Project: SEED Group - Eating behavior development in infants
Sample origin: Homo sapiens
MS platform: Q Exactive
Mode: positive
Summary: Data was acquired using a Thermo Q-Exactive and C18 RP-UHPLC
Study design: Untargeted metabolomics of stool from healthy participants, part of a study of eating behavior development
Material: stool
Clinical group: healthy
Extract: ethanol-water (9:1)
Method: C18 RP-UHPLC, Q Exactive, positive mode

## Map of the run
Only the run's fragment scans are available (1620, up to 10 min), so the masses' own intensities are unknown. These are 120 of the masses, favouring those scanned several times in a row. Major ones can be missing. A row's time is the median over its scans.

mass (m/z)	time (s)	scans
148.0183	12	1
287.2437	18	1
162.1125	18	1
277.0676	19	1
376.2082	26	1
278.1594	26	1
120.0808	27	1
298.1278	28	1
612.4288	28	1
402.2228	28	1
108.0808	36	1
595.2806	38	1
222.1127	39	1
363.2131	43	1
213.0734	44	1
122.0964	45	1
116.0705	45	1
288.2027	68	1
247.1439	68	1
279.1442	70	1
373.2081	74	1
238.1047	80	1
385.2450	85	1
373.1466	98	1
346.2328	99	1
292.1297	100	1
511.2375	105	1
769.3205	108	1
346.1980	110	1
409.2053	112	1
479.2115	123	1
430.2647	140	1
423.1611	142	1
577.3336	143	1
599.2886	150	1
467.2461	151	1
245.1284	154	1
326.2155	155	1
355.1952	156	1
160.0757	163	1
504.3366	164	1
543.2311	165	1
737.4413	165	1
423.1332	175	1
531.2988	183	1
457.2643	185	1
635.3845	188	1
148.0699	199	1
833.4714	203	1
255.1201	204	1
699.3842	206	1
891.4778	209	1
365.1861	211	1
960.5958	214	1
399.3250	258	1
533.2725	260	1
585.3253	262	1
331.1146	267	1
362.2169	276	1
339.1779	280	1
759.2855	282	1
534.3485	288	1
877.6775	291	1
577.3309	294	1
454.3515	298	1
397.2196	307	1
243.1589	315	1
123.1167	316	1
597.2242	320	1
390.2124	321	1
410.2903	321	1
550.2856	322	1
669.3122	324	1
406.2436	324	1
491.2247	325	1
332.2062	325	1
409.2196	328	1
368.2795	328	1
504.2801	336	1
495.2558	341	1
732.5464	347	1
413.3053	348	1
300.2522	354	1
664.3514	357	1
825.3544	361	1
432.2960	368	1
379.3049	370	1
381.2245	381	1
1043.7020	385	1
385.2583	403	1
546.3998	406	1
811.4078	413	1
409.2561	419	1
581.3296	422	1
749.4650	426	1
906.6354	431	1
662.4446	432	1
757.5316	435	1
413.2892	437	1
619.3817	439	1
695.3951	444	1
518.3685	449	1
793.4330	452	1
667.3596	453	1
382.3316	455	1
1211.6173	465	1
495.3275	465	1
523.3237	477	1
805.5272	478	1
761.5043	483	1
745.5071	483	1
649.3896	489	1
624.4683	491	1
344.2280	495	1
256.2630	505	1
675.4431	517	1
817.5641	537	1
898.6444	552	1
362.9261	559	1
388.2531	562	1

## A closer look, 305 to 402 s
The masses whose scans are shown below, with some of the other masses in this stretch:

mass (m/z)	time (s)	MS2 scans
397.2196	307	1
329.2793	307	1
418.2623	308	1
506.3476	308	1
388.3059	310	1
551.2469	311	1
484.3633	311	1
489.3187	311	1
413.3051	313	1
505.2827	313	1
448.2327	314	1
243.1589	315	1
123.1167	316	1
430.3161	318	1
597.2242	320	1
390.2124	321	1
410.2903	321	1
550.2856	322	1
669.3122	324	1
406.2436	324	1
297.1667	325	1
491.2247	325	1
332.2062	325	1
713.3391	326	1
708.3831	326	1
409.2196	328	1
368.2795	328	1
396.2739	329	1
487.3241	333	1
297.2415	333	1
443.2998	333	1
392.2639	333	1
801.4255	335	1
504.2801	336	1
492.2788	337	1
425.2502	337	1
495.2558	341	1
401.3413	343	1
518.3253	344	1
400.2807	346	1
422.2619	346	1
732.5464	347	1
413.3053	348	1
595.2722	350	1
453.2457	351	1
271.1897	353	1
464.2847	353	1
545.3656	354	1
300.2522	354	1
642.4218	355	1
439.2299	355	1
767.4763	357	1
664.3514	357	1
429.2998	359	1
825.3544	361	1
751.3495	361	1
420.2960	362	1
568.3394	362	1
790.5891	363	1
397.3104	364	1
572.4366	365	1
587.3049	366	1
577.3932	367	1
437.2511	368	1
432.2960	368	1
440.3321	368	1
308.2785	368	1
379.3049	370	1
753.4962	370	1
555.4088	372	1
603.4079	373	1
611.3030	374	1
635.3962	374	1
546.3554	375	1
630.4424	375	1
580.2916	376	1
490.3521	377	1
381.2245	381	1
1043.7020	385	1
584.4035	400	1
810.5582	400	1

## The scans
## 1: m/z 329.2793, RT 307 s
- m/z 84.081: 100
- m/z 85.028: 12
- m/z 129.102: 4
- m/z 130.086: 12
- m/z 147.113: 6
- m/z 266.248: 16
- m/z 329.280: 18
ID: C18H37N2O3+; most likely C18H36N2O3 as [M+H]+. No structure assigned. (p = 0.94). Class: Carboxylic acids and derivatives.
Assigned peaks: 329.280 C18H37N2O3+ (precursor); 266.248 C17H32NO+; 147.113 C6H15N2O2+; 130.086 C6H12NO2+; 129.102 C6H13N2O+; 85.028 C4H5O2+; 84.081 C5H10N+
Chance of each structure for C18H36N2O3 [M+H]+: Lauroyl Lysine, CCCCCCCCCCCC(=O)NCCCCC(N)C(=O)O 0.19; Lys-C12:0, CCCCCCCCCCCC(=O)NC(CCCCN)C(=O)O 0.08; other 0.73

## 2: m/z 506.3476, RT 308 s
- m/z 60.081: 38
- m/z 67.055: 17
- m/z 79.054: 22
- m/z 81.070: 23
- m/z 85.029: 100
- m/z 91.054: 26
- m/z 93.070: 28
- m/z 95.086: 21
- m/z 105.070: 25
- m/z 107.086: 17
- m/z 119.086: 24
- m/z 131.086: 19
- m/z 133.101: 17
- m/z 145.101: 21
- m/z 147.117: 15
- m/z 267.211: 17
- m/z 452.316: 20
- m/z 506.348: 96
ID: Ion formula C29H48NO6+; adduct and structure open. (p = 0.97). Class: Fatty Acyls.
Assigned peaks: 506.348 C29H48NO6+ (precursor); 452.316 C29H42NO3+; 267.211 C20H27+; 147.117 C11H15+; 145.101 C11H13+; 131.086 C10H11+; 119.086 C9H11+; 107.086 C8H11+; 105.070 C8H9+; 95.086 C7H11+; 93.070 C7H9+; 91.054 C7H7+; 85.029 C4H5O2+; 81.070 C6H9+; 79.054 C6H7+; 67.055 C5H7+; 60.081 C3H10N+

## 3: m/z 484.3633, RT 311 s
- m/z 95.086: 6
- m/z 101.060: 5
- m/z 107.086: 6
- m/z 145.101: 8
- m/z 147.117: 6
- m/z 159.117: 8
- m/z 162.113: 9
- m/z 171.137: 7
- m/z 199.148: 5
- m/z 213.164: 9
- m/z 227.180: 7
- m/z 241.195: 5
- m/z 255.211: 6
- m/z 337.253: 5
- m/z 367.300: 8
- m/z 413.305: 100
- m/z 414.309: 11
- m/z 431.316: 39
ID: Level 3: related to the [M+NH4]+ ion of trihydroxycholestanoic acid, CC(CCCC(C)C1CCC2C3C(O)CC4CC(O)CCC4(C)C3CC(O)C12C)C(=O)O, with +O (+15.9949 Da). That gives C27H46O6 ([M+NH4]+). Likely change: an extra oxygen (hydroxylated or oxidized form). The scaffold is a hypothesis.
Assigned peaks: 431.316 C27H43O4+; 413.305 C27H41O3+; 255.211 C19H27+; 241.195 C18H25+; 227.180 C17H23+; 213.164 C16H21+; 199.148 C15H19+; 159.117 C12H15+; 147.117 C11H15+; 145.101 C11H13+; 107.086 C8H11+; 95.086 C7H11+

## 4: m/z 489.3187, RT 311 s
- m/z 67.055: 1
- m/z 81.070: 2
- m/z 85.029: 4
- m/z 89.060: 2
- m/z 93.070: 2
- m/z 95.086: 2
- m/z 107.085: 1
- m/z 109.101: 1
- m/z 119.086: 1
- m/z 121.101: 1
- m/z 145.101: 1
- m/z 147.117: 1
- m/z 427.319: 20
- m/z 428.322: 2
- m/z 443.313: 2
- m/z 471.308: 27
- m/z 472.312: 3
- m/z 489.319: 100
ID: Elutes with scan 3, and together they fit one molecule, C27H46O6, as [M+NH4]+ there and [M+Na]+ here. So this ion is probably C27H46NaO6+.
Assigned peaks: 489.319 C27H46NaO6+ (precursor); 471.308 C27H44NaO5+; 443.313 C26H44NaO4+; 427.319 C26H44NaO3+; 147.117 C11H15+; 145.101 C11H13+; 121.101 C9H13+; 119.086 C9H11+; 109.101 C8H13+; 107.085 C8H11+; 95.086 C7H11+; 93.070 C7H9+; 85.029 C4H5O2+; 81.070 C6H9+; 67.055 C5H7+

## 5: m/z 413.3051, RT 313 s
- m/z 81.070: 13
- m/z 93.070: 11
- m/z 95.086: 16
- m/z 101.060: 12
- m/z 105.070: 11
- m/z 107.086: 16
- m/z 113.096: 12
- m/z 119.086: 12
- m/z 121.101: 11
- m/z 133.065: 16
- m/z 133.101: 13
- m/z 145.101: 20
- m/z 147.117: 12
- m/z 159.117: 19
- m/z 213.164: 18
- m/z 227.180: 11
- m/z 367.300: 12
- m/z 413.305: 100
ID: Ion formula C27H41O3+; adduct and structure open. (p = 1.00). Class: Steroids and steroid derivatives.
Assigned peaks: 413.305 C27H41O3+ (precursor); 367.300 C26H39O+; 227.180 C17H23+; 213.164 C16H21+; 159.117 C12H15+; 147.117 C11H15+; 145.101 C11H13+; 133.065 C9H9O+; 121.101 C9H13+; 119.086 C9H11+; 113.096 C7H13O+; 107.086 C8H11+; 105.070 C8H9+; 101.060 C5H9O2+; 95.086 C7H11+; 93.070 C7H9+; 81.070 C6H9+

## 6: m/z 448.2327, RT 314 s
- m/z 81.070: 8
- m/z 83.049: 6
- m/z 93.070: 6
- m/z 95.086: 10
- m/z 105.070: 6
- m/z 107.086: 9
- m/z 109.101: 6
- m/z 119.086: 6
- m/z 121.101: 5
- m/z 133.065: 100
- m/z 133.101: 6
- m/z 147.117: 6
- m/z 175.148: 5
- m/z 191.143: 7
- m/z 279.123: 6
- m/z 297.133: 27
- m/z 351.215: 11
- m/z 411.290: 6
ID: C24H34NO7+; most likely C24H30O7 as [M+NH4]+. No structure assigned. (p = 0.93).
Assigned peaks: 297.133 C15H21O6+; 279.123 C15H19O5+; 191.143 C13H19O+; 175.148 C13H19+; 147.117 C11H15+; 133.065 C9H9O+; 121.101 C9H13+; 119.086 C9H11+; 109.101 C8H13+; 107.086 C8H11+; 105.070 C8H9+; 95.086 C7H11+; 93.070 C7H9+; 83.049 C5H7O+; 81.070 C6H9+

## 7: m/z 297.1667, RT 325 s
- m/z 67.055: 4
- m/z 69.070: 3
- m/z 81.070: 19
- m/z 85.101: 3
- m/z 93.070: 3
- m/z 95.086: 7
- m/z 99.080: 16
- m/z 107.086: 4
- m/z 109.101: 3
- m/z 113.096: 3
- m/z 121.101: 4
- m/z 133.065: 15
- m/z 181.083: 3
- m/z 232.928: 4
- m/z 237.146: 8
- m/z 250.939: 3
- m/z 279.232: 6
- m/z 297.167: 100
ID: Ion formula C14H26NaO5+; adduct and structure open. Another ion of the same compound would help confirm this. (p = 0.97).
Assigned peaks: 297.167 C14H26NaO5+ (precursor); 237.146 C12H22NaO3+; 181.083 C8H14NaO3+; 133.065 C9H9O+; 121.101 C9H13+; 113.096 C7H13O+; 109.101 C8H13+; 107.086 C8H11+; 99.080 C6H11O+; 95.086 C7H11+; 93.070 C7H9+; 85.101 C6H13+; 81.070 C6H9+; 69.070 C5H9+; 67.055 C5H7+

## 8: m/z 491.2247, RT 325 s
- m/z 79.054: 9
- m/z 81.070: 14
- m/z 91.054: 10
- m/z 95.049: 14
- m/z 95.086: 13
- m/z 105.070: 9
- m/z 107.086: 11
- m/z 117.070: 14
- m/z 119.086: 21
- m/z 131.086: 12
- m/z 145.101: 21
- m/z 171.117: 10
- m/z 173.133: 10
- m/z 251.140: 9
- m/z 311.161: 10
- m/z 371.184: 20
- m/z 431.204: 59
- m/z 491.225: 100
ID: C24H36NaO9+; most likely C24H36O9 as [M+Na]+. No structure assigned. (p = 0.97).
Assigned peaks: 491.225 C24H36NaO9+ (precursor); 431.204 C22H32NaO7+; 311.161 C18H24NaO3+; 251.140 C16H20NaO+; 173.133 C13H17+; 171.117 C13H15+; 145.101 C11H13+; 131.086 C10H11+; 119.086 C9H11+; 117.070 C9H9+; 107.086 C8H11+; 105.070 C8H9+; 95.086 C7H11+; 95.049 C6H7O+; 91.054 C7H7+; 81.070 C6H9+; 79.054 C6H7+

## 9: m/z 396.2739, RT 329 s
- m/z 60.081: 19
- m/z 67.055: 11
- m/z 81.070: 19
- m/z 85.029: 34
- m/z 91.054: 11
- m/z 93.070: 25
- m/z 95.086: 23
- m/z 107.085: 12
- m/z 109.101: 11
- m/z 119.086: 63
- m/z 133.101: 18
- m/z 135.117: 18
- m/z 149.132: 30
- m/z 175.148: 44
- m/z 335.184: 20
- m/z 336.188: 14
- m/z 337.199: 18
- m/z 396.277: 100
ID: [M+H]+ of CAR 15:3;O, C22H37NO5 (rule-based lipid annotation).
Assigned peaks: 396.277 C22H38NO5+ (precursor); 175.148 C13H19+; 149.132 C11H17+; 135.117 C10H15+; 119.086 C9H11+; 109.101 C8H13+; 107.085 C8H11+; 95.086 C7H11+; 93.070 C7H9+; 91.054 C7H7+; 85.029 C4H5O2+; 81.070 C6H9+; 67.055 C5H7+; 60.081 C3H10N+

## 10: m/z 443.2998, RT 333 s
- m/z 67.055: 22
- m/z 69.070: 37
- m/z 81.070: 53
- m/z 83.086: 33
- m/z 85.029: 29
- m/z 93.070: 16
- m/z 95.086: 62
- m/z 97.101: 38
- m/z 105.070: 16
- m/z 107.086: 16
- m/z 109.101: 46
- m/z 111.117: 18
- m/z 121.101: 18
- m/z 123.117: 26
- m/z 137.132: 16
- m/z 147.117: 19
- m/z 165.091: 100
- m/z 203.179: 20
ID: C24H43O7+; most likely C24H42O7 as [M+H]+. No structure assigned. (p = 0.73).
Assigned peaks: 203.179 C15H23+; 165.091 C10H13O2+; 147.117 C11H15+; 137.132 C10H17+; 123.117 C9H15+; 121.101 C9H13+; 111.117 C8H15+; 109.101 C8H13+; 107.086 C8H11+; 105.070 C8H9+; 97.101 C7H13+; 95.086 C7H11+; 93.070 C7H9+; 85.029 C4H5O2+; 83.086 C6H11+; 81.070 C6H9+; 69.070 C5H9+; 67.055 C5H7+
Chance of each structure for C24H42O7 [M+H]+: Ascorbyl stearate, CCCCCCCCCCCCCCCCCC(=O)OCC(O)C1OC(=O)C(O)=C1O 0.20; other 0.80

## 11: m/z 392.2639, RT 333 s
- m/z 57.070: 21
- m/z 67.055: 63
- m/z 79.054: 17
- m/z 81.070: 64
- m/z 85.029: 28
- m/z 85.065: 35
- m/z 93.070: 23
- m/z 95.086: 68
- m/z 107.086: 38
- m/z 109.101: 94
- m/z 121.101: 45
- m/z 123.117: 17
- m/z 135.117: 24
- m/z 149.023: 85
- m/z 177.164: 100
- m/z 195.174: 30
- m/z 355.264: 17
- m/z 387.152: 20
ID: C19H38NO7+; most likely C19H34O7 as [M+NH4]+. No structure assigned. (p = 0.96).
Assigned peaks: 195.174 C13H23O+; 177.164 C13H21+; 149.023 C8H5O3+; 135.117 C10H15+; 123.117 C9H15+; 121.101 C9H13+; 109.101 C8H13+; 107.086 C8H11+; 95.086 C7H11+; 93.070 C7H9+; 85.065 C5H9O+; 85.029 C4H5O2+; 81.070 C6H9+; 79.054 C6H7+; 67.055 C5H7+; 57.070 C4H9+

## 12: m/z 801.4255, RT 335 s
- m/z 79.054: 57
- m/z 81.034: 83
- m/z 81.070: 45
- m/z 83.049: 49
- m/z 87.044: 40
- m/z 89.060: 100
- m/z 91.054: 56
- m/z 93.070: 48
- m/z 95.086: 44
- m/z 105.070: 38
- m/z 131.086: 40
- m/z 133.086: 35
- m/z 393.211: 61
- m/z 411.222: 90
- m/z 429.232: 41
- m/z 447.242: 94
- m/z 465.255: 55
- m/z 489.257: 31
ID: Tentative composition C40H65O16+. (p = 0.89).
Assigned peaks: 447.242 C18H39O12+; 429.232 C18H37O11+; 411.222 C18H35O10+; 393.211 C18H33O9+; 131.086 C10H11+; 105.070 C8H9+; 95.086 C7H11+; 93.070 C7H9+; 91.054 C7H7+; 89.060 C4H9O2+; 87.044 C4H7O2+; 83.049 C5H7O+; 81.070 C6H9+; 81.034 C5H5O+; 79.054 C6H7+

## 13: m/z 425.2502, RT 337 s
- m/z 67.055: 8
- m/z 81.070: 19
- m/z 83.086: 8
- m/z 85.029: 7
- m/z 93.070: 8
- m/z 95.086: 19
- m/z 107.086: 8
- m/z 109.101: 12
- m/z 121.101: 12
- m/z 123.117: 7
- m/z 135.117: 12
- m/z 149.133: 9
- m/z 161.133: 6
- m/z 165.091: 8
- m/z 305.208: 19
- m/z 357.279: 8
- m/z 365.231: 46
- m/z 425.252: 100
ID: C21H38NaO7+; most likely C21H38O7 as [M+Na]+. No structure assigned. (p = 0.92).
Assigned peaks: 425.252 C21H38NaO7+ (precursor); 365.231 C19H34NaO5+; 305.208 C17H30NaO3+; 165.091 C10H13O2+; 161.133 C12H17+; 149.133 C11H17+; 135.117 C10H15+; 123.117 C9H15+; 121.101 C9H13+; 109.101 C8H13+; 107.086 C8H11+; 95.086 C7H11+; 93.070 C7H9+; 85.029 C4H5O2+; 83.086 C6H11+; 81.070 C6H9+; 67.055 C5H7+

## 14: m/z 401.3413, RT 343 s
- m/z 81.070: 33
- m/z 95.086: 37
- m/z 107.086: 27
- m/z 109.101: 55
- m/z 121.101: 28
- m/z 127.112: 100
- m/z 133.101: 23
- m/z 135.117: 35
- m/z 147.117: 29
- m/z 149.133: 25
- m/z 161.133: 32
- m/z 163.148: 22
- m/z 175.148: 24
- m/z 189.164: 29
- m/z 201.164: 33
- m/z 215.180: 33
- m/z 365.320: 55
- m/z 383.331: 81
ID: Tentative: 24-oxocholesterol (LMST01010133) (C27H44O2, [M+H]+), CC(C)C(=O)CCC(C)C1CCC2C3CC=C4CC(O)CCC4(C)C3CCC12C, or a close isomer. (Lipids and lipid-like molecules > Steroids and steroid derivatives).
Assigned peaks: 383.331 C27H43O+; 365.320 C27H41+; 215.180 C16H23+; 201.164 C15H21+; 189.164 C14H21+; 175.148 C13H19+; 163.148 C12H19+; 161.133 C12H17+; 149.133 C11H17+; 147.117 C11H15+; 135.117 C10H15+; 127.112 C8H15O+; 121.101 C9H13+; 109.101 C8H13+; 107.086 C8H11+; 95.086 C7H11+; 81.070 C6H9+

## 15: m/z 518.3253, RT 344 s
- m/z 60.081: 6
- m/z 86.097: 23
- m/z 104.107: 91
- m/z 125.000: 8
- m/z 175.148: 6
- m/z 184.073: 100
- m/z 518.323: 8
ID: Fragments are those of a lysophosphatidylcholine. Mass fits LPC 18:3, C26H48NO7P, as [M+H]+.
Assigned peaks: 518.323 C26H49NO7P+ (precursor); 184.073 C5H15NO4P+; 175.148 C13H19+; 125.000 C2H6O4P+; 104.107 C5H14NO+; 86.097 C5H12N+; 60.081 C3H10N+

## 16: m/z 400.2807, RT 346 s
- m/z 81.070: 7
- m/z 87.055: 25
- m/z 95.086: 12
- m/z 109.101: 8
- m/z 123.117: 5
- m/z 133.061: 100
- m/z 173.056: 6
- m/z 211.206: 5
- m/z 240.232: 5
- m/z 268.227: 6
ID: Tentatively CCCCCCCCCCCCCC(=O)NCC(=O)NC(CC(N)=O)C(=O)O or a related isomer (C20H37N3O5, [M+H]+). (p = 0.68). Class: Carboxylic acids and derivatives.
Assigned peaks: 268.227 C16H30NO2+; 240.232 C15H30NO+; 211.206 C14H27O+; 173.056 C6H9N2O4+; 133.061 C4H9N2O3+; 123.117 C9H15+; 109.101 C8H13+; 95.086 C7H11+; 87.055 C3H7N2O+; 81.070 C6H9+

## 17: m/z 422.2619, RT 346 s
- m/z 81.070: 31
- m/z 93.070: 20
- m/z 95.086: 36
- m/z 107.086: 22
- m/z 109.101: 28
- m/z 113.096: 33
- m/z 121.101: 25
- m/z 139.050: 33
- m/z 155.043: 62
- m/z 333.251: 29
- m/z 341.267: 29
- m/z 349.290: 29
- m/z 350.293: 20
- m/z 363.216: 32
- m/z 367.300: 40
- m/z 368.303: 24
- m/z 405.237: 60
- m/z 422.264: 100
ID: Elutes with scan 16, and the two masses fit one molecule, C20H37N3O5, as [M+H]+ there and [M+Na]+ here. That would make the ion C20H37N3NaO5+.
Assigned peaks: 422.264 C20H37N3NaO5+ (precursor); 405.237 C20H34N2NaO5+; 363.216 C19H32NaO5+; 333.251 C18H34N2NaO2+; 155.043 C4H8N2NaO3+; 139.050 C6H7N2O2+; 121.101 C9H13+; 113.096 C7H13O+; 109.101 C8H13+; 107.086 C8H11+; 95.086 C7H11+; 93.070 C7H9+; 81.070 C6H9+
Chance of each structure for C20H37N3O5 [M+Na]+: CCCCCCCCCCCCCC(=O)NCC(=O)NC(CC(N)=O)C(=O)O 0.12; other 0.88

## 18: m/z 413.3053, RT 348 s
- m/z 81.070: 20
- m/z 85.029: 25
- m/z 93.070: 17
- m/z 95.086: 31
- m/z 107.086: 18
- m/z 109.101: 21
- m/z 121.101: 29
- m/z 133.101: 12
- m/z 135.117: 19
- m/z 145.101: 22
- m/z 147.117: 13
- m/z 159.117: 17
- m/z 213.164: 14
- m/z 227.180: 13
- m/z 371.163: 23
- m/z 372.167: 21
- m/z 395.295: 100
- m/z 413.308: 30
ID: Tentative composition C27H41O3+. (p = 0.89).
Assigned peaks: 413.308 C27H41O3+ (precursor); 395.295 C27H39O2+; 227.180 C17H23+; 213.164 C16H21+; 159.117 C12H15+; 147.117 C11H15+; 145.101 C11H13+; 135.117 C10H15+; 121.101 C9H13+; 109.101 C8H13+; 107.086 C8H11+; 95.086 C7H11+; 93.070 C7H9+; 85.029 C4H5O2+; 81.070 C6H9+

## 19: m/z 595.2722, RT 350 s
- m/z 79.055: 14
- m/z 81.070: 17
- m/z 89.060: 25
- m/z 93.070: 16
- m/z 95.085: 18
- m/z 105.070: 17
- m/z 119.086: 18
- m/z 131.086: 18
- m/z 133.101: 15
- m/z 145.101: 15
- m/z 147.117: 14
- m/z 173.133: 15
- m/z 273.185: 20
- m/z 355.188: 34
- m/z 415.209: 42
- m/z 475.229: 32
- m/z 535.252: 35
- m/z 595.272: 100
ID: C28H44NaO12+; most likely C28H44O12 as [M+Na]+. No structure assigned. Another ion of the same compound would help confirm this. (p = 0.91).
Assigned peaks: 595.272 C28H44NaO12+ (precursor); 535.252 C26H40NaO10+; 475.229 C24H36NaO8+; 415.209 C22H32NaO6+; 355.188 C20H28NaO4+; 273.185 C18H25O2+; 173.133 C13H17+; 147.117 C11H15+; 145.101 C11H13+; 131.086 C10H11+; 119.086 C9H11+; 105.070 C8H9+; 95.085 C7H11+; 93.070 C7H9+; 89.060 C4H9O2+; 81.070 C6H9+; 79.055 C6H7+

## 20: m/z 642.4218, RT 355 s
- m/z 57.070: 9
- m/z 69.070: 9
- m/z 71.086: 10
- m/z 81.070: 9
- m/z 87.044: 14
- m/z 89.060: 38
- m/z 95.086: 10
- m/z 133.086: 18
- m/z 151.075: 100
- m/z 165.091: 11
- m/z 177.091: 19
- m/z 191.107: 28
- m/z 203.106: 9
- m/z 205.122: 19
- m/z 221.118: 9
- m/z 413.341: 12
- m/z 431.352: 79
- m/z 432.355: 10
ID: C34H60NO10+; most likely C34H56O10 as [M+NH4]+. No structure assigned. (p = 0.97).
Assigned peaks: 431.352 C28H47O3+; 413.341 C28H45O2+; 205.122 C13H17O2+; 203.106 C13H15O2+; 191.107 C12H15O2+; 177.091 C11H13O2+; 165.091 C10H13O2+; 151.075 C9H11O2+; 95.086 C7H11+; 87.044 C4H7O2+; 81.070 C6H9+; 71.086 C5H11+; 69.070 C5H9+; 57.070 C4H9+

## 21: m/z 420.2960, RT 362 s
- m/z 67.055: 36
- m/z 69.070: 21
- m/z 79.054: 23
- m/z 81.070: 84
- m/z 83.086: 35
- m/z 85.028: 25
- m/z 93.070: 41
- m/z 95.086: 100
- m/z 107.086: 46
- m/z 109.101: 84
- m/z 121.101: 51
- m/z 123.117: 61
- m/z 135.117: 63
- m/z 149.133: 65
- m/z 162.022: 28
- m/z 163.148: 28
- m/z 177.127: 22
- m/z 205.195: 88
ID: C21H42NO7+; most likely C21H38O7 as [M+NH4]+. No structure assigned. (p = 0.97).
Assigned peaks: 205.195 C15H25+; 177.127 C12H17O+; 163.148 C12H19+; 149.133 C11H17+; 135.117 C10H15+; 123.117 C9H15+; 121.101 C9H13+; 109.101 C8H13+; 107.086 C8H11+; 95.086 C7H11+; 93.070 C7H9+; 85.028 C4H5O2+; 83.086 C6H11+; 81.070 C6H9+; 79.054 C6H7+; 69.070 C5H9+; 67.055 C5H7+

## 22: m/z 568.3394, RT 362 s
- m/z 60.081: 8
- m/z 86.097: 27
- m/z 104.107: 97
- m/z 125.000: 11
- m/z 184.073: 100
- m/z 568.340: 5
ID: Lipid: LPC 22:6 (C30H50NO7P, [M+H]+).
Assigned peaks: 568.340 C30H51NO7P+ (precursor); 184.073 C5H15NO4P+; 125.000 C2H6O4P+; 104.107 C5H14NO+; 86.097 C5H12N+; 60.081 C3H10N+

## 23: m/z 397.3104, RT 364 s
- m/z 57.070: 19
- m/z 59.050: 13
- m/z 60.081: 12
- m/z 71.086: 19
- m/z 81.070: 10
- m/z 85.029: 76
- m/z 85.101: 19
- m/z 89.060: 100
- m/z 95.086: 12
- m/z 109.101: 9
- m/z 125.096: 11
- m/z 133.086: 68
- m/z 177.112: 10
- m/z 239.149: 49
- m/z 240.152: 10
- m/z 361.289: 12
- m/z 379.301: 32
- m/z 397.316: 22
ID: Tentative composition C27H41O2+. This spectrum alone may not be enough to confirm it. (p = 0.55).
Assigned peaks: 379.301 C27H39O+; 361.289 C27H37+; 125.096 C8H13O+; 109.101 C8H13+; 95.086 C7H11+; 85.101 C6H13+; 85.029 C4H5O2+; 81.070 C6H9+; 71.086 C5H11+; 59.050 C3H7O+; 57.070 C4H9+
Chance of each structure: CC(CCCC(C)C1CCC2C3=CC=C4CC(O)CCC4(C)C3CCC21C)C(=O)O as [M+H-H2O]+ 0.08; 3beta,7alpha-Dihydroxy-5-cholestenoate, CC(CCCC(C)C1CCC2C3C(O)C=C4CC(O)CCC4(C)C3CCC12C)C(=O)O as [M+H-2H2O]+ 0.05; other 0.87

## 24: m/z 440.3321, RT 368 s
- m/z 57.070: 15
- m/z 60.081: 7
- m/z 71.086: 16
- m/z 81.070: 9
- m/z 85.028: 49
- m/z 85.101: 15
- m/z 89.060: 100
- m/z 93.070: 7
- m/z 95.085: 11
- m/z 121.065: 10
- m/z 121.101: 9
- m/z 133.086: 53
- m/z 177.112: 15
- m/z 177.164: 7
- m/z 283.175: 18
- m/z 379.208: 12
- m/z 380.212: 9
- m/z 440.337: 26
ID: Fragments with one fitting formula: 121.101 C9H13+, 121.065 C8H9O+, 95.085 C7H11+, 93.070 C7H9+, 89.060 C4H9O2+, 85.101 C6H13+, 85.028 C4H5O2+, 81.070 C6H9+, 71.086 C5H11+, 60.081 C3H10N+, 57.070 C4H9+. Formula: undetermined. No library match.

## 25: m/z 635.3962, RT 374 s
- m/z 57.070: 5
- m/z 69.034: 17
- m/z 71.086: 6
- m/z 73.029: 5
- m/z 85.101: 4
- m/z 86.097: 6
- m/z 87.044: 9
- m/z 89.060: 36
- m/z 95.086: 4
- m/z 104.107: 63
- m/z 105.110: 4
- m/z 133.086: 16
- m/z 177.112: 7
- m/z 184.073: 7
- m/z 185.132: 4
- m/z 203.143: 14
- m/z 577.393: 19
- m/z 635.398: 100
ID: Ion formula C30H60NaO12+; adduct and structure open. (p = 0.98). Class: Carboxylic acids and derivatives. Another ion of the same compound would help confirm this.
Assigned peaks: 635.398 C30H60NaO12+ (precursor); 203.143 C14H19O+; 185.132 C14H17+; 177.112 C8H17O4+; 95.086 C7H11+; 89.060 C4H9O2+; 87.044 C4H7O2+; 85.101 C6H13+; 73.029 C3H5O2+; 71.086 C5H11+; 69.034 C4H5O+; 57.070 C4H9+

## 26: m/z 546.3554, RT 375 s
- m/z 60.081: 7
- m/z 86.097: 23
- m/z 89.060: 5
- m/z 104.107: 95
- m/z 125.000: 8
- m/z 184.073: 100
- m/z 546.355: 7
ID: Lipid: LPC 20:3 (C28H52NO7P, [M+H]+).
Assigned peaks: 546.355 C28H53NO7P+ (precursor); 184.073 C5H15NO4P+; 125.000 C2H6O4P+; 104.107 C5H14NO+; 86.097 C5H12N+; 60.081 C3H10N+

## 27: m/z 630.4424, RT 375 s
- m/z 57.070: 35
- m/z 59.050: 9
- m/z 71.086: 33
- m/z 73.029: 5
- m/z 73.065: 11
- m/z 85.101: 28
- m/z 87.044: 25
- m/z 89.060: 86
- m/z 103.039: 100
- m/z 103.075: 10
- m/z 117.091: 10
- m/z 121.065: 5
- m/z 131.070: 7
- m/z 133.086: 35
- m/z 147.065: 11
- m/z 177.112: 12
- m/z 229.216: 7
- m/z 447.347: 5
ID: Tentatively CCCCCCCCCCOCCOCCOCCOCCOCCOCCOCCOCCOCCOCC(=O)O or a related isomer (C30H60O12, [M+NH4]+). (p = 0.70). Class: Carboxylic acids and derivatives.
Assigned peaks: 229.216 C14H29O2+; 177.112 C8H17O4+; 147.065 C6H11O4+; 131.070 C6H11O3+; 121.065 C8H9O+; 117.091 C6H13O2+; 103.075 C5H11O2+; 103.039 C4H7O3+; 89.060 C4H9O2+; 87.044 C4H7O2+; 85.101 C6H13+; 73.065 C4H9O+; 73.029 C3H5O2+; 71.086 C5H11+; 59.050 C3H7O+; 57.070 C4H9+

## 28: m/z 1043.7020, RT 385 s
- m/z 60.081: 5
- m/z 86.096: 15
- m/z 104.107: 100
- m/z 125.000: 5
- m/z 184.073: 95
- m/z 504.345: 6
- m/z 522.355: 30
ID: Ion formula C52H105N2O14P2+; adduct and structure open. (p = 0.99). Class: Glycerophospholipids.
Assigned peaks: 504.345 C26H51NO6P+; 184.073 C5H15NO4P+; 125.000 C2H6O4P+; 104.107 C5H14NO+; 86.096 C5H12N+; 60.081 C3H10N+

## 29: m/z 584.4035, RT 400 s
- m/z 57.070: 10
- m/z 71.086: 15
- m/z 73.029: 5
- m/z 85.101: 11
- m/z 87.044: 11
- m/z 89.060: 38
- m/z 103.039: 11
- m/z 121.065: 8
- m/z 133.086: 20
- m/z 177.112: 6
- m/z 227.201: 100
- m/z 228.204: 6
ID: Tentatively CCCCCCCCCCCC(=O)OCCOCCOCCOCCOCCOCCOCCOCC(=O)O or a related isomer (C28H54O11, [M+NH4]+). (p = 0.51). Class: Carboxylic acids and derivatives.
Assigned peaks: 227.201 C14H27O2+; 177.112 C8H17O4+; 121.065 C8H9O+; 103.039 C4H7O3+; 89.060 C4H9O2+; 87.044 C4H7O2+; 85.101 C6H13+; 73.029 C3H5O2+; 71.086 C5H11+; 57.070 C4H9+

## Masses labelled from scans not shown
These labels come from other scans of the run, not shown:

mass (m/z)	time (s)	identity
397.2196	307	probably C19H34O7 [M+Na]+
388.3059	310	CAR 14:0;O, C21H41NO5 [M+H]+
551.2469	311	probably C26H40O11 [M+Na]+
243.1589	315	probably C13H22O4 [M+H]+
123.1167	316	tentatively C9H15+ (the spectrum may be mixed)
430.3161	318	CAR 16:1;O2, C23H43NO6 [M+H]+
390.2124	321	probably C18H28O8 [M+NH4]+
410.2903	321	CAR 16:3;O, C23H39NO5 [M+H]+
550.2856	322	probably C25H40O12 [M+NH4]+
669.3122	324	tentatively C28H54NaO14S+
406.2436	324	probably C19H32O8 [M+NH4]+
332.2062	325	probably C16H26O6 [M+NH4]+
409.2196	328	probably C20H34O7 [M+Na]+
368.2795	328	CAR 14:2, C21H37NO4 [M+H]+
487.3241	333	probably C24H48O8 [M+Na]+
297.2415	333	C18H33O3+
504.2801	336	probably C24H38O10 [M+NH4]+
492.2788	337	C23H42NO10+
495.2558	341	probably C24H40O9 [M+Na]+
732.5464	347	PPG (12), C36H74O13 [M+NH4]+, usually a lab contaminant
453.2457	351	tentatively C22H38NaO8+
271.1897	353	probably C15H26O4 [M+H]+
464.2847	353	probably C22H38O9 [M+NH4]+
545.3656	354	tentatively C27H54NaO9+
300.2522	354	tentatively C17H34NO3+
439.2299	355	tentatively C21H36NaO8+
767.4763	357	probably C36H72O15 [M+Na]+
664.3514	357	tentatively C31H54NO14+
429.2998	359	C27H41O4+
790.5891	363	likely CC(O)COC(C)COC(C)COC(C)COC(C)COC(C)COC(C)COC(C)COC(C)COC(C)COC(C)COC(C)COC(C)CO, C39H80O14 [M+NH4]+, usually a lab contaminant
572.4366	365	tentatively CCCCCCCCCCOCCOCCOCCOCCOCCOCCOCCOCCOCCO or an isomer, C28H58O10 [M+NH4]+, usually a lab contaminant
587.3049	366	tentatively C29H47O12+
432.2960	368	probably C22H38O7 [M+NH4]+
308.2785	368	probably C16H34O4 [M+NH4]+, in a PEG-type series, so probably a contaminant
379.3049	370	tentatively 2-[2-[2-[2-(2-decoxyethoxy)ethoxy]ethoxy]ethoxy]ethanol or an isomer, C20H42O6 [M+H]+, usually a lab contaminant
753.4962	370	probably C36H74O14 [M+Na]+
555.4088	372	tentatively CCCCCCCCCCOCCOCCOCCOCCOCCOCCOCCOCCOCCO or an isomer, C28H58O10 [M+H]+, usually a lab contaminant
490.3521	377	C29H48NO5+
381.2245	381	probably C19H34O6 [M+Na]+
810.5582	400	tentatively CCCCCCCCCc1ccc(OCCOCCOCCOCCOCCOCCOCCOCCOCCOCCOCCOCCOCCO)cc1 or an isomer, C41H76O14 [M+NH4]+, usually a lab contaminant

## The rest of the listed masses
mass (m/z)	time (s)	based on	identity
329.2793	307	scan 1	probably C18H36N2O3 [M+H]+
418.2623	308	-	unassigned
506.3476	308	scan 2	C29H48NO6+
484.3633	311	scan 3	probably C27H46O6 [M+NH4]+
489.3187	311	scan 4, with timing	probably [M+Na]+ of the molecule that gives 484.3633 (C27H46O6)
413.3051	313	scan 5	C27H41O3+
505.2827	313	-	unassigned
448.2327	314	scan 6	probably C24H30O7 [M+NH4]+
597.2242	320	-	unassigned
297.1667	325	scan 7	probably C14H26NaO5+
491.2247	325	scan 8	probably C24H36O9 [M+Na]+
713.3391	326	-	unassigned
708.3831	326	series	probably a PEG-type polymer or detergent, one of a series with steps of C2H4O
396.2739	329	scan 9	CAR 15:3;O, C22H37NO5 [M+H]+
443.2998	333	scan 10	probably C24H42O7 [M+H]+
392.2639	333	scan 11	probably C19H34O7 [M+NH4]+
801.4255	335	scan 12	tentatively C40H65O16+
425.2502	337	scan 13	probably C21H38O7 [M+Na]+
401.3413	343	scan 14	tentatively 24-oxocholesterol (LMST01010133) or an isomer, C27H44O2 [M+H]+
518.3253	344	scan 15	LPC 18:3, C26H48NO7P [M+H]+
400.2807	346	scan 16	tentatively CCCCCCCCCCCCCC(=O)NCC(=O)NC(CC(N)=O)C(=O)O or an isomer, C20H37N3O5 [M+H]+
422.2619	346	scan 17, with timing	probably [M+Na]+ of the molecule that gives 400.2807 (tentatively CCCCCCCCCCCCCC(=O)NCC(=O)NC(CC(N)=O)C(=O)O or an isomer)
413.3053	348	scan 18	tentatively C27H41O3+
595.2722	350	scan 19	probably C28H44O12 [M+Na]+
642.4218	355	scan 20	probably C34H56O10 [M+NH4]+
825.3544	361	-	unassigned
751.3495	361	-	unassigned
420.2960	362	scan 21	probably C21H38O7 [M+NH4]+
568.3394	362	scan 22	LPC 22:6, C30H50NO7P [M+H]+
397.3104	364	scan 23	tentatively C27H41O2+
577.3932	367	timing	probably [M+Na]+ of the molecule that gives 572.4366 (tentatively CCCCCCCCCCOCCOCCOCCOCCOCCOCCOCCOCCOCCO or an isomer), usually a lab contaminant
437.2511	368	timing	probably [M+Na]+ of the molecule that gives 432.2960 (C22H38O7)
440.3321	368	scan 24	unassigned
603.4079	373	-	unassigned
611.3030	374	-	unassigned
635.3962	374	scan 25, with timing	probably [M+Na]+ of the molecule that gives 630.4424 (C30H60O12), usually a lab contaminant
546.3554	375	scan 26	LPC 20:3, C28H52NO7P [M+H]+
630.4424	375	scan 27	tentatively CCCCCCCCCCOCCOCCOCCOCCOCCOCCOCCOCCOCCOCC(=O)O or an isomer, C30H60O12 [M+NH4]+, usually a lab contaminant
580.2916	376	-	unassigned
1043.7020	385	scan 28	C52H105N2O14P2+
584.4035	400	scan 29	tentatively CCCCCCCCCCCC(=O)OCCOCCOCCOCCOCCOCCOCCOCC(=O)O or an isomer, C28H54O11 [M+NH4]+, usually a lab contaminant

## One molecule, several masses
- At 311 s, 2 masses probably come from one molecule, C27H46O6: 484.3633 [M+NH4]+ and 489.3187 [M+Na]+.
- At 346 s, 2 masses probably come from one molecule, tentatively CCCCCCCCCCCCCC(=O)NCC(=O)NC(CC(N)=O)C(=O)O or an isomer (C20H37N3O5): 400.2807 [M+H]+ and 422.2619 [M+Na]+.
- At 365 s, 2 masses probably come from one molecule, tentatively CCCCCCCCCCOCCOCCOCCOCCOCCOCCOCCOCCOCCO or an isomer (C28H58O10), usually a lab contaminant: 572.4366 [M+NH4]+ and 577.3932 [M+Na]+.
- At 368 s, 2 masses probably come from one molecule, C22H38O7: 432.2960 [M+NH4]+ and 437.2511 [M+Na]+.
- At 375 s, 2 masses probably come from one molecule, tentatively CCCCCCCCCCOCCOCCOCCOCCOCCOCCOCCOCCOCCOCC(=O)O or an isomer (C30H60O12), usually a lab contaminant: 630.4424 [M+NH4]+ and 635.3962 [M+Na]+.